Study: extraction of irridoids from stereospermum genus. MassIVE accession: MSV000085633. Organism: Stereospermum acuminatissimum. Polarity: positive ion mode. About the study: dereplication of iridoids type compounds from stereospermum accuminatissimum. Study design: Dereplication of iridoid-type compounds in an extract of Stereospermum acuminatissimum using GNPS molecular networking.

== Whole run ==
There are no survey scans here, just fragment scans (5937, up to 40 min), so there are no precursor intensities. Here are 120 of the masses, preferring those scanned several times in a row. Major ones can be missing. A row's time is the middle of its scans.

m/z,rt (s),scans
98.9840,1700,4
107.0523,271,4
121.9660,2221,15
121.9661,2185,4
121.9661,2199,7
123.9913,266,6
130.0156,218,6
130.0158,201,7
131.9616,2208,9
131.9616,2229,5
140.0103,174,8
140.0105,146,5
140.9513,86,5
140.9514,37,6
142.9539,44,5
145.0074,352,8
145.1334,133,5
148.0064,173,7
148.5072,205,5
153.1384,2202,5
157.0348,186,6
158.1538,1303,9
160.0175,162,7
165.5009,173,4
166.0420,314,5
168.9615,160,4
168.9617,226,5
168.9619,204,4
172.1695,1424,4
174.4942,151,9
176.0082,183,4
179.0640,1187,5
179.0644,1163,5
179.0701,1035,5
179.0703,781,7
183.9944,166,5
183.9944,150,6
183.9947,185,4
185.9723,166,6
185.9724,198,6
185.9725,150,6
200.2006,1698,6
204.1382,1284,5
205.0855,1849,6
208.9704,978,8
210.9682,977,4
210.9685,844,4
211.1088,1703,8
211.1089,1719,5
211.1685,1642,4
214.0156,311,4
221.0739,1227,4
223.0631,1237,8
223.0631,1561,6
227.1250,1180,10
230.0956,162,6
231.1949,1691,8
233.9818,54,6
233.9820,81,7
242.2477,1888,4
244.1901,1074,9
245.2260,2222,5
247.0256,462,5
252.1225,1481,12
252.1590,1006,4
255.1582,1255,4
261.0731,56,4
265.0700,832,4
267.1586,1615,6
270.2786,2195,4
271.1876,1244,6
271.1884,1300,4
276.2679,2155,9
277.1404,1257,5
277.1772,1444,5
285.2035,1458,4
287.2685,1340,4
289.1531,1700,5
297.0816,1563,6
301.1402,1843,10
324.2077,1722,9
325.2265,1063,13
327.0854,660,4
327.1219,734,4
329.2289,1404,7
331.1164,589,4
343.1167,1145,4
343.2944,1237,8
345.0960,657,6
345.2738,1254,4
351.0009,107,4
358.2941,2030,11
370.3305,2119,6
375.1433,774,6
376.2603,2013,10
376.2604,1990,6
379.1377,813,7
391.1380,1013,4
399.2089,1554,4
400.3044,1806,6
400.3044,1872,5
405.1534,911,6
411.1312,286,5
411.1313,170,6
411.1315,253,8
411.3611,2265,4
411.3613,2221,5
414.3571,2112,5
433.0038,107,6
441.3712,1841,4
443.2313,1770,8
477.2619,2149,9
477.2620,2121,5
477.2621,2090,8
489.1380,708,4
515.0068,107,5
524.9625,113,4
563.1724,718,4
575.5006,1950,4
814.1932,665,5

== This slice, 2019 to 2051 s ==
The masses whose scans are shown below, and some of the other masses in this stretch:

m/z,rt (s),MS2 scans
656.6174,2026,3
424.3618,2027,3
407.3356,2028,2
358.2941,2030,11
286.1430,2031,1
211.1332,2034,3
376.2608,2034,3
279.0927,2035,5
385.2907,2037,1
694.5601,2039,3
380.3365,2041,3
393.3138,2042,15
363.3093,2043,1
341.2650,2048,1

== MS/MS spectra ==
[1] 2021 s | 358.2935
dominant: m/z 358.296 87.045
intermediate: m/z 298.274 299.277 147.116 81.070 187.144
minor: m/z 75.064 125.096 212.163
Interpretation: Precursor loses C2H4O2 to 298.274. The ion is C20H40NO4+. This scan alone may not settle the call.

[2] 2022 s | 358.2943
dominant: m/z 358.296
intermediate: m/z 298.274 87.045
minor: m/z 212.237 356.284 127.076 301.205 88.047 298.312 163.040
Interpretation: Precursor loses C2H4O2 to 298.274, C6H10O4 to 212.237. The ion is C20H40NO4+.

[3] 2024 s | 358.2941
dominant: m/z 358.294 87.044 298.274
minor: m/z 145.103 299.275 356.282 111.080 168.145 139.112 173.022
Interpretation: The ion is C20H40NO4+. Estimated probability 0.94.

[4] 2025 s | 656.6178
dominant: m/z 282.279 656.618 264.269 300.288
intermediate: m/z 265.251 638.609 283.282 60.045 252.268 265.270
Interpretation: Likely formula C40H81NO5 ([M+H]+, ion C40H82NO5+). Estimated probability 0.98. Class: Sphingolipids.

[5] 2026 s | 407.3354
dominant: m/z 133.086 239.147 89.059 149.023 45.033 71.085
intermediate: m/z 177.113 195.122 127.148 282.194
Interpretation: [M+H]+ of C22H46O6; probably Laureth-5, CCCCCCCCCCCCOCCOCCOCCOCCOCCO or a near isomer. Estimated probability 0.81.
Candidates for C22H46O6 [M+H]+, with the chance of each:
- Laureth-5, CCCCCCCCCCCCOCCOCCOCCOCCOCCO (0.50)
- CCCCCCCCC(C)CCOCCOCCOCCOCCOCCO (0.07)
- something else (0.43)

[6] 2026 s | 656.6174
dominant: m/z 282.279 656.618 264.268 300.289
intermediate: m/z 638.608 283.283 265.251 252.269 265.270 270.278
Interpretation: Likely formula C40H81NO5 ([M+H]+, ion C40H82NO5+). Estimated probability 0.95.

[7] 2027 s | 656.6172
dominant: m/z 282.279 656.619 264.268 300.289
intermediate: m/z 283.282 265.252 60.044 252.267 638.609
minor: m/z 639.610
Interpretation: Likely formula C40H81NO5 ([M+H]+, ion C40H82NO5+). Estimated probability 0.94.

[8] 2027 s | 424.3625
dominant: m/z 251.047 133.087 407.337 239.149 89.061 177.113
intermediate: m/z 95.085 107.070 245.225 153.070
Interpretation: Elutes with scan 5, and together they fit one molecule, C22H46O6, as [M+H]+ there and [M+NH4]+ here. That would make the ion C22H50NO6+.

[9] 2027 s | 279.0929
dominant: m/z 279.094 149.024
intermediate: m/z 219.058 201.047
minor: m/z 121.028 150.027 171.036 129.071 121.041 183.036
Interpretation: Precursor loses C6H6 to 201.047. Tentative composition C18H16OP+.

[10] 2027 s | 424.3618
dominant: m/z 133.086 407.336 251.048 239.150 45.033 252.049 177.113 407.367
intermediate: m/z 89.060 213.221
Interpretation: Elutes with scan 5, and together they fit one molecule, C22H46O6, as [M+H]+ there and [M+NH4]+ here. Precursor loses NH3 to 407.336. [M+NH4]+ of C22H46O6; probably Laureth-5, CCCCCCCCCCCCOCCOCCOCCOCCOCCO or a near isomer. Estimated probability 0.74.
Candidates for C22H46O6 [M+NH4]+, with the chance of each:
- Laureth-5, CCCCCCCCCCCCOCCOCCOCCOCCOCCO (0.43)
- CCCCCCCC(C)CCCOCCOCCOCCOCCOCCO (0.03)
- CCCCCCCCC(C)CCOCCOCCOCCOCCOCCO (0.03)
- something else (0.51)

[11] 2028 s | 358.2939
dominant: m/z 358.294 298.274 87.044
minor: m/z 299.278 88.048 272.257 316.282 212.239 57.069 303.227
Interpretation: Precursor loses C2H4O2 to 298.274. The ion is C20H40NO4+. This scan alone may not settle the call. Estimated probability 0.97.

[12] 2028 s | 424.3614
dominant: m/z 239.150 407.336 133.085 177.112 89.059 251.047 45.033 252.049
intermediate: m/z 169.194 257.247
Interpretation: Appears at about the same time as scan 5, and together they fit one molecule, C22H46O6, as [M+H]+ there and [M+NH4]+ here. Precursor loses NH3 to 407.336. Tentatively Laureth-5, CCCCCCCCCCCCOCCOCCOCCOCCOCCO or a related isomer (C22H46O6, [M+NH4]+). Estimated probability 0.63. Class: Organooxygen compounds.

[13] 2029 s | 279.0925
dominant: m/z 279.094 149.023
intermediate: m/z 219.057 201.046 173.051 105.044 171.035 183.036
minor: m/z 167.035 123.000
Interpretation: Precursor loses C6H6 to 201.046. The ion is C18H16OP+.

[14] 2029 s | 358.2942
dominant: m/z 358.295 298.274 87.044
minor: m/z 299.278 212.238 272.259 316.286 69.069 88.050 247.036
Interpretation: Precursor loses C2H4O2 to 298.274. The ion is C20H40NO4+. This scan alone may not settle the call. Estimated probability 0.97.

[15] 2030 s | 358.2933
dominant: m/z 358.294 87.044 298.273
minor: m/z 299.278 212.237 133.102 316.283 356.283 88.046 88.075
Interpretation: Precursor loses C2H4O2 to 298.273. Tentative composition C20H40NO4+. Estimated probability 0.81.

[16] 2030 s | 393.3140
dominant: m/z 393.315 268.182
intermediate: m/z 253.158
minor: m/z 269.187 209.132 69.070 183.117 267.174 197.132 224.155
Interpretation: Tentative composition C28H41O+. This scan alone may not settle the call. Estimated probability 0.89.
Candidates for C28H40O [M+H]+, with the chance of each:
- Ergosta-4,6,8(14),22-tetraen-3-one, CC(C)C(C)C=CC(C)C1CCC2=C3C=CC4=CC(=O)CCC4(C)C3CCC21C (0.33)
- something else (0.67)

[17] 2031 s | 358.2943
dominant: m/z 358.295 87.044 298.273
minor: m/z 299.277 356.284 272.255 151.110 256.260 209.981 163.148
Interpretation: The ion is C20H40NO4+. Estimated probability 0.99.

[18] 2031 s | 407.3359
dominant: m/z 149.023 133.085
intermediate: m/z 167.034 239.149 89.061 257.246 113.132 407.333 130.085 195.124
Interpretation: Tentative composition C22H47O6+.

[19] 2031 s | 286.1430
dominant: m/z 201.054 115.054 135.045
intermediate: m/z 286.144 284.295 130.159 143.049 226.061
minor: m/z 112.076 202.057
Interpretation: Level 3: C17H19NO3 | [M+H]+ | Piperine or isomer | O=C(C=CC=Cc1ccc2c(c1)OCO2)N1CCCCC1

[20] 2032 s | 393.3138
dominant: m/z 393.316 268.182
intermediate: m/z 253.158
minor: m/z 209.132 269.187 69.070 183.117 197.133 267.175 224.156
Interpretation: Likely formula C28H40O ([M+H]+, ion C28H41O+). Estimated probability 0.75.
Candidates for C28H40O [M+H]+, with the chance of each:
- Ergosta-4,6,8(14),22-tetraen-3-one, CC(C)C(C)C=CC(C)C1CCC2=C3C=CC4=CC(=O)CCC4(C)C3CCC21C (0.24)
- something else (0.76)

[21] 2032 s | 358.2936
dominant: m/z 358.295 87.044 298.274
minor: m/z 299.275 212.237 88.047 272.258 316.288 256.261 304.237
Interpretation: The ion is C20H40NO4+. Estimated probability 0.99.

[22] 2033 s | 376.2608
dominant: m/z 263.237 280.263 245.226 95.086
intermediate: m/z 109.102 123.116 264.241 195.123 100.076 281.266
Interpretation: Low-mass fragments fit 100.076 C5H10NO+.

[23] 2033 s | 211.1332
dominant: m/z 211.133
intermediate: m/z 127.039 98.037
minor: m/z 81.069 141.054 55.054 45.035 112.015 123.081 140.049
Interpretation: Low-mass fragments fit 127.039 C6H7O3+, 123.081 C8H11O+, 55.054 C4H7+.

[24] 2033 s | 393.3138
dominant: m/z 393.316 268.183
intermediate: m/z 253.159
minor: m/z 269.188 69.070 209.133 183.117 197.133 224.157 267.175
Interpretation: Likely formula C28H40O ([M+H]+, ion C28H41O+). Estimated probability 0.76.
Candidates for C28H40O [M+H]+, with the chance of each:
- Ergosta-4,6,8(14),22-tetraen-3-one, CC(C)C(C)C=CC(C)C1CCC2=C3C=CC4=CC(=O)CCC4(C)C3CCC21C (0.37)
- something else (0.63)

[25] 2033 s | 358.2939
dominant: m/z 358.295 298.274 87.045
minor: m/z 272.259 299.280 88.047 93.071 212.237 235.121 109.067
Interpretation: The ion is C20H40NO4+. Estimated probability 0.99.

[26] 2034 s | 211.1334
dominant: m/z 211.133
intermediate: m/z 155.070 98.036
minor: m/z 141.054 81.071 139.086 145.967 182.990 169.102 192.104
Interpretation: Low-mass fragments fit 155.070 C8H11O3+.

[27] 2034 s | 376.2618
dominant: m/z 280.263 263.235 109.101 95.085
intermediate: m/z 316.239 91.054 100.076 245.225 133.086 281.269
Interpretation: Low-mass fragments fit 133.086 C6H13O3+, 109.101 C8H13+, 100.076 C5H10NO+, 95.085 C7H11+, 91.054 C7H7+. Often a marker: 133.086 (polyethylene glycol unit), 91.054 (benzyl or tropylium); isomers are possible.

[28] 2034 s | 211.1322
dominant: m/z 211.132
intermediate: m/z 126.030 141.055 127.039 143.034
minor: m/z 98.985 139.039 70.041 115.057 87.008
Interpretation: Tentative composition C12H19O3+.

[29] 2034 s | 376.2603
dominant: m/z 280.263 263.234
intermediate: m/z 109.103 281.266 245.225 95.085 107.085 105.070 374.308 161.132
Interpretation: Low-mass fragments fit 161.132 C12H17+, 107.085 C8H11+, 105.070 C8H9+.

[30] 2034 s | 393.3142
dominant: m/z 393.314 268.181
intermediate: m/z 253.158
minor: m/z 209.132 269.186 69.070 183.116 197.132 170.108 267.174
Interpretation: Tentative composition C28H41O+. This scan alone may not settle the call. Estimated probability 0.89.
Candidates for C28H40O [M+H]+, with the chance of each:
- Ergosta-4,6,8(14),22-tetraen-3-one, CC(C)C(C)C=CC(C)C1CCC2=C3C=CC4=CC(=O)CCC4(C)C3CCC21C (0.33)
- something else (0.67)

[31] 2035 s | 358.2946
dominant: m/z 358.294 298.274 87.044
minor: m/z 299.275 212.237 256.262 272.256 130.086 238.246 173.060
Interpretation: The ion is C20H40NO4+. Estimated probability 0.99.

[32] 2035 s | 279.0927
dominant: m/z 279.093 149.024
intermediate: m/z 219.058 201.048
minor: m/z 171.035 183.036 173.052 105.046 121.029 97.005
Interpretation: Precursor loses C6H6 to 201.048. Tentative composition C18H16OP+.

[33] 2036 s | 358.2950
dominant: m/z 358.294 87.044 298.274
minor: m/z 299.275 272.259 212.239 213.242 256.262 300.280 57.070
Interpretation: The ion is C20H40NO4+. Estimated probability 0.93.

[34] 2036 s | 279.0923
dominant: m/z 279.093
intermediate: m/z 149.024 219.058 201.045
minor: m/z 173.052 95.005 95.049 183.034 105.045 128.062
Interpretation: The ion is C18H16OP+.

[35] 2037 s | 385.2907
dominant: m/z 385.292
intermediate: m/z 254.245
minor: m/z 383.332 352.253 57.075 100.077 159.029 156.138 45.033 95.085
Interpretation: Tentative composition C20H42NaO5+. This ion alone may not settle the call.

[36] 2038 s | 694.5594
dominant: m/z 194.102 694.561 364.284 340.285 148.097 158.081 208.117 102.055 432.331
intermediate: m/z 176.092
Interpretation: Low-mass fragments fit 158.081 C7H12NO3+, 148.097 C6H14NO3+, 102.055 C4H8NO2+. Tentative formulas, best first: C41H76NO7+ 0.88. The first would be C41H75NO7 as [M+H]+.

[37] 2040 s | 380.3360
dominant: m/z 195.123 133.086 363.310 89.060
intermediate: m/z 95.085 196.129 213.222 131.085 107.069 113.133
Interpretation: Precursor loses NH3 to 363.310. [M+NH4]+ of C20H42O5; probably 3,6,9,12-Tetraoxatetracosan-1-ol, CCCCCCCCCCCCOCCOCCOCCOCCO or a near isomer. Estimated probability 0.83.

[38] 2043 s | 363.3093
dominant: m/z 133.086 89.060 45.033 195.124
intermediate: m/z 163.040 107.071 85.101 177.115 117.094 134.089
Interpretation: Appears at about the same time as scan 37, and together they fit one molecule, C20H42O5, as [M+NH4]+ there and [M+H]+ here. [M+H]+ of C20H42O5; probably 3,6,9,12-Tetraoxatetracosan-1-ol, CCCCCCCCCCCCOCCOCCOCCOCCO or a near isomer. Estimated probability 0.74. Class: Organooxygen compounds.
Candidates for C20H42O5 [M+H]+, with the chance of each:
- 3,6,9,12-Tetraoxatetracosan-1-ol, CCCCCCCCCCCCOCCOCCOCCOCCO (0.40)
- 2-[2-[2-[2-(4-methylundecoxy)ethoxy]ethoxy]ethoxy]ethanol, CCCCCCCC(C)CCCOCCOCCOCCOCCO (0.03)
- something else (0.57)

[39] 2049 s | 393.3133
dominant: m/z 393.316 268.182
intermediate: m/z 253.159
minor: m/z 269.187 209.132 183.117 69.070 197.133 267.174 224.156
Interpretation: Likely formula C28H40O ([M+H]+, ion C28H41O+). Estimated probability 0.75.
Candidates for C28H40O [M+H]+, with the chance of each:
- Ergosta-4,6,8(14),22-tetraen-3-one, CC(C)C(C)C=CC(C)C1CCC2=C3C=CC4=CC(=O)CCC4(C)C3CCC21C (0.24)
- something else (0.76)

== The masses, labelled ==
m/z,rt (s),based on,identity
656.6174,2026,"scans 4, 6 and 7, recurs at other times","probably C40H81NO5 [M+H]+ (perhaps background, or a peak's tail)"
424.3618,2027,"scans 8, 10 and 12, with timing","probably [M+NH4]+ of the molecule that gives 407.3356 (likely Laureth-5 or an isomer), usually a lab contaminant"
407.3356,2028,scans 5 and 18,"likely Laureth-5 or an isomer, C22H46O6 [M+H]+, usually a lab contaminant"
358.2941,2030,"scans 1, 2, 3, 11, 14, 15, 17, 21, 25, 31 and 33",probably C20H40NO4+
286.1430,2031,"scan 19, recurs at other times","tentatively Piperine or an isomer, C17H19NO3 [M+H]+ (perhaps background, or a peak's tail)"
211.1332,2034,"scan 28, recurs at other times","tentatively C12H19O3+ (perhaps background, or a peak's tail)"
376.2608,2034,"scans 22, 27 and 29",unlabelled
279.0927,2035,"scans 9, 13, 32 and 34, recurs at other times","tentatively C18H16OP+ (perhaps background, or a peak's tail)"
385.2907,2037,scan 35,tentatively C20H42NaO5+
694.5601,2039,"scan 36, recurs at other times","unlabelled (perhaps background, or a peak's tail)"
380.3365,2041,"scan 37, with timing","probably [M+NH4]+ of the molecule that gives 363.3093 (likely 3,6,9,12-Tetraoxatetracosan-1-ol or an isomer), usually a lab contaminant"
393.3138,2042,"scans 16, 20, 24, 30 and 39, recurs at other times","probably C28H40O [M+H]+ (perhaps background, or a peak's tail)"
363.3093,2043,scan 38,"likely 3,6,9,12-Tetraoxatetracosan-1-ol or an isomer, C20H42O5 [M+H]+, usually a lab contaminant"
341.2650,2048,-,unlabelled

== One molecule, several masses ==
- At 2028 s, 2 masses probably come from one molecule, likely Laureth-5 or an isomer (C22H46O6), usually a lab contaminant: 407.3356 [M+H]+ and 424.3618 [M+NH4]+.
- At 2043 s, 2 masses probably come from one molecule, likely 3,6,9,12-Tetraoxatetracosan-1-ol or an isomer (C20H42O5), usually a lab contaminant: 363.3093 [M+H]+ and 380.3365 [M+NH4]+.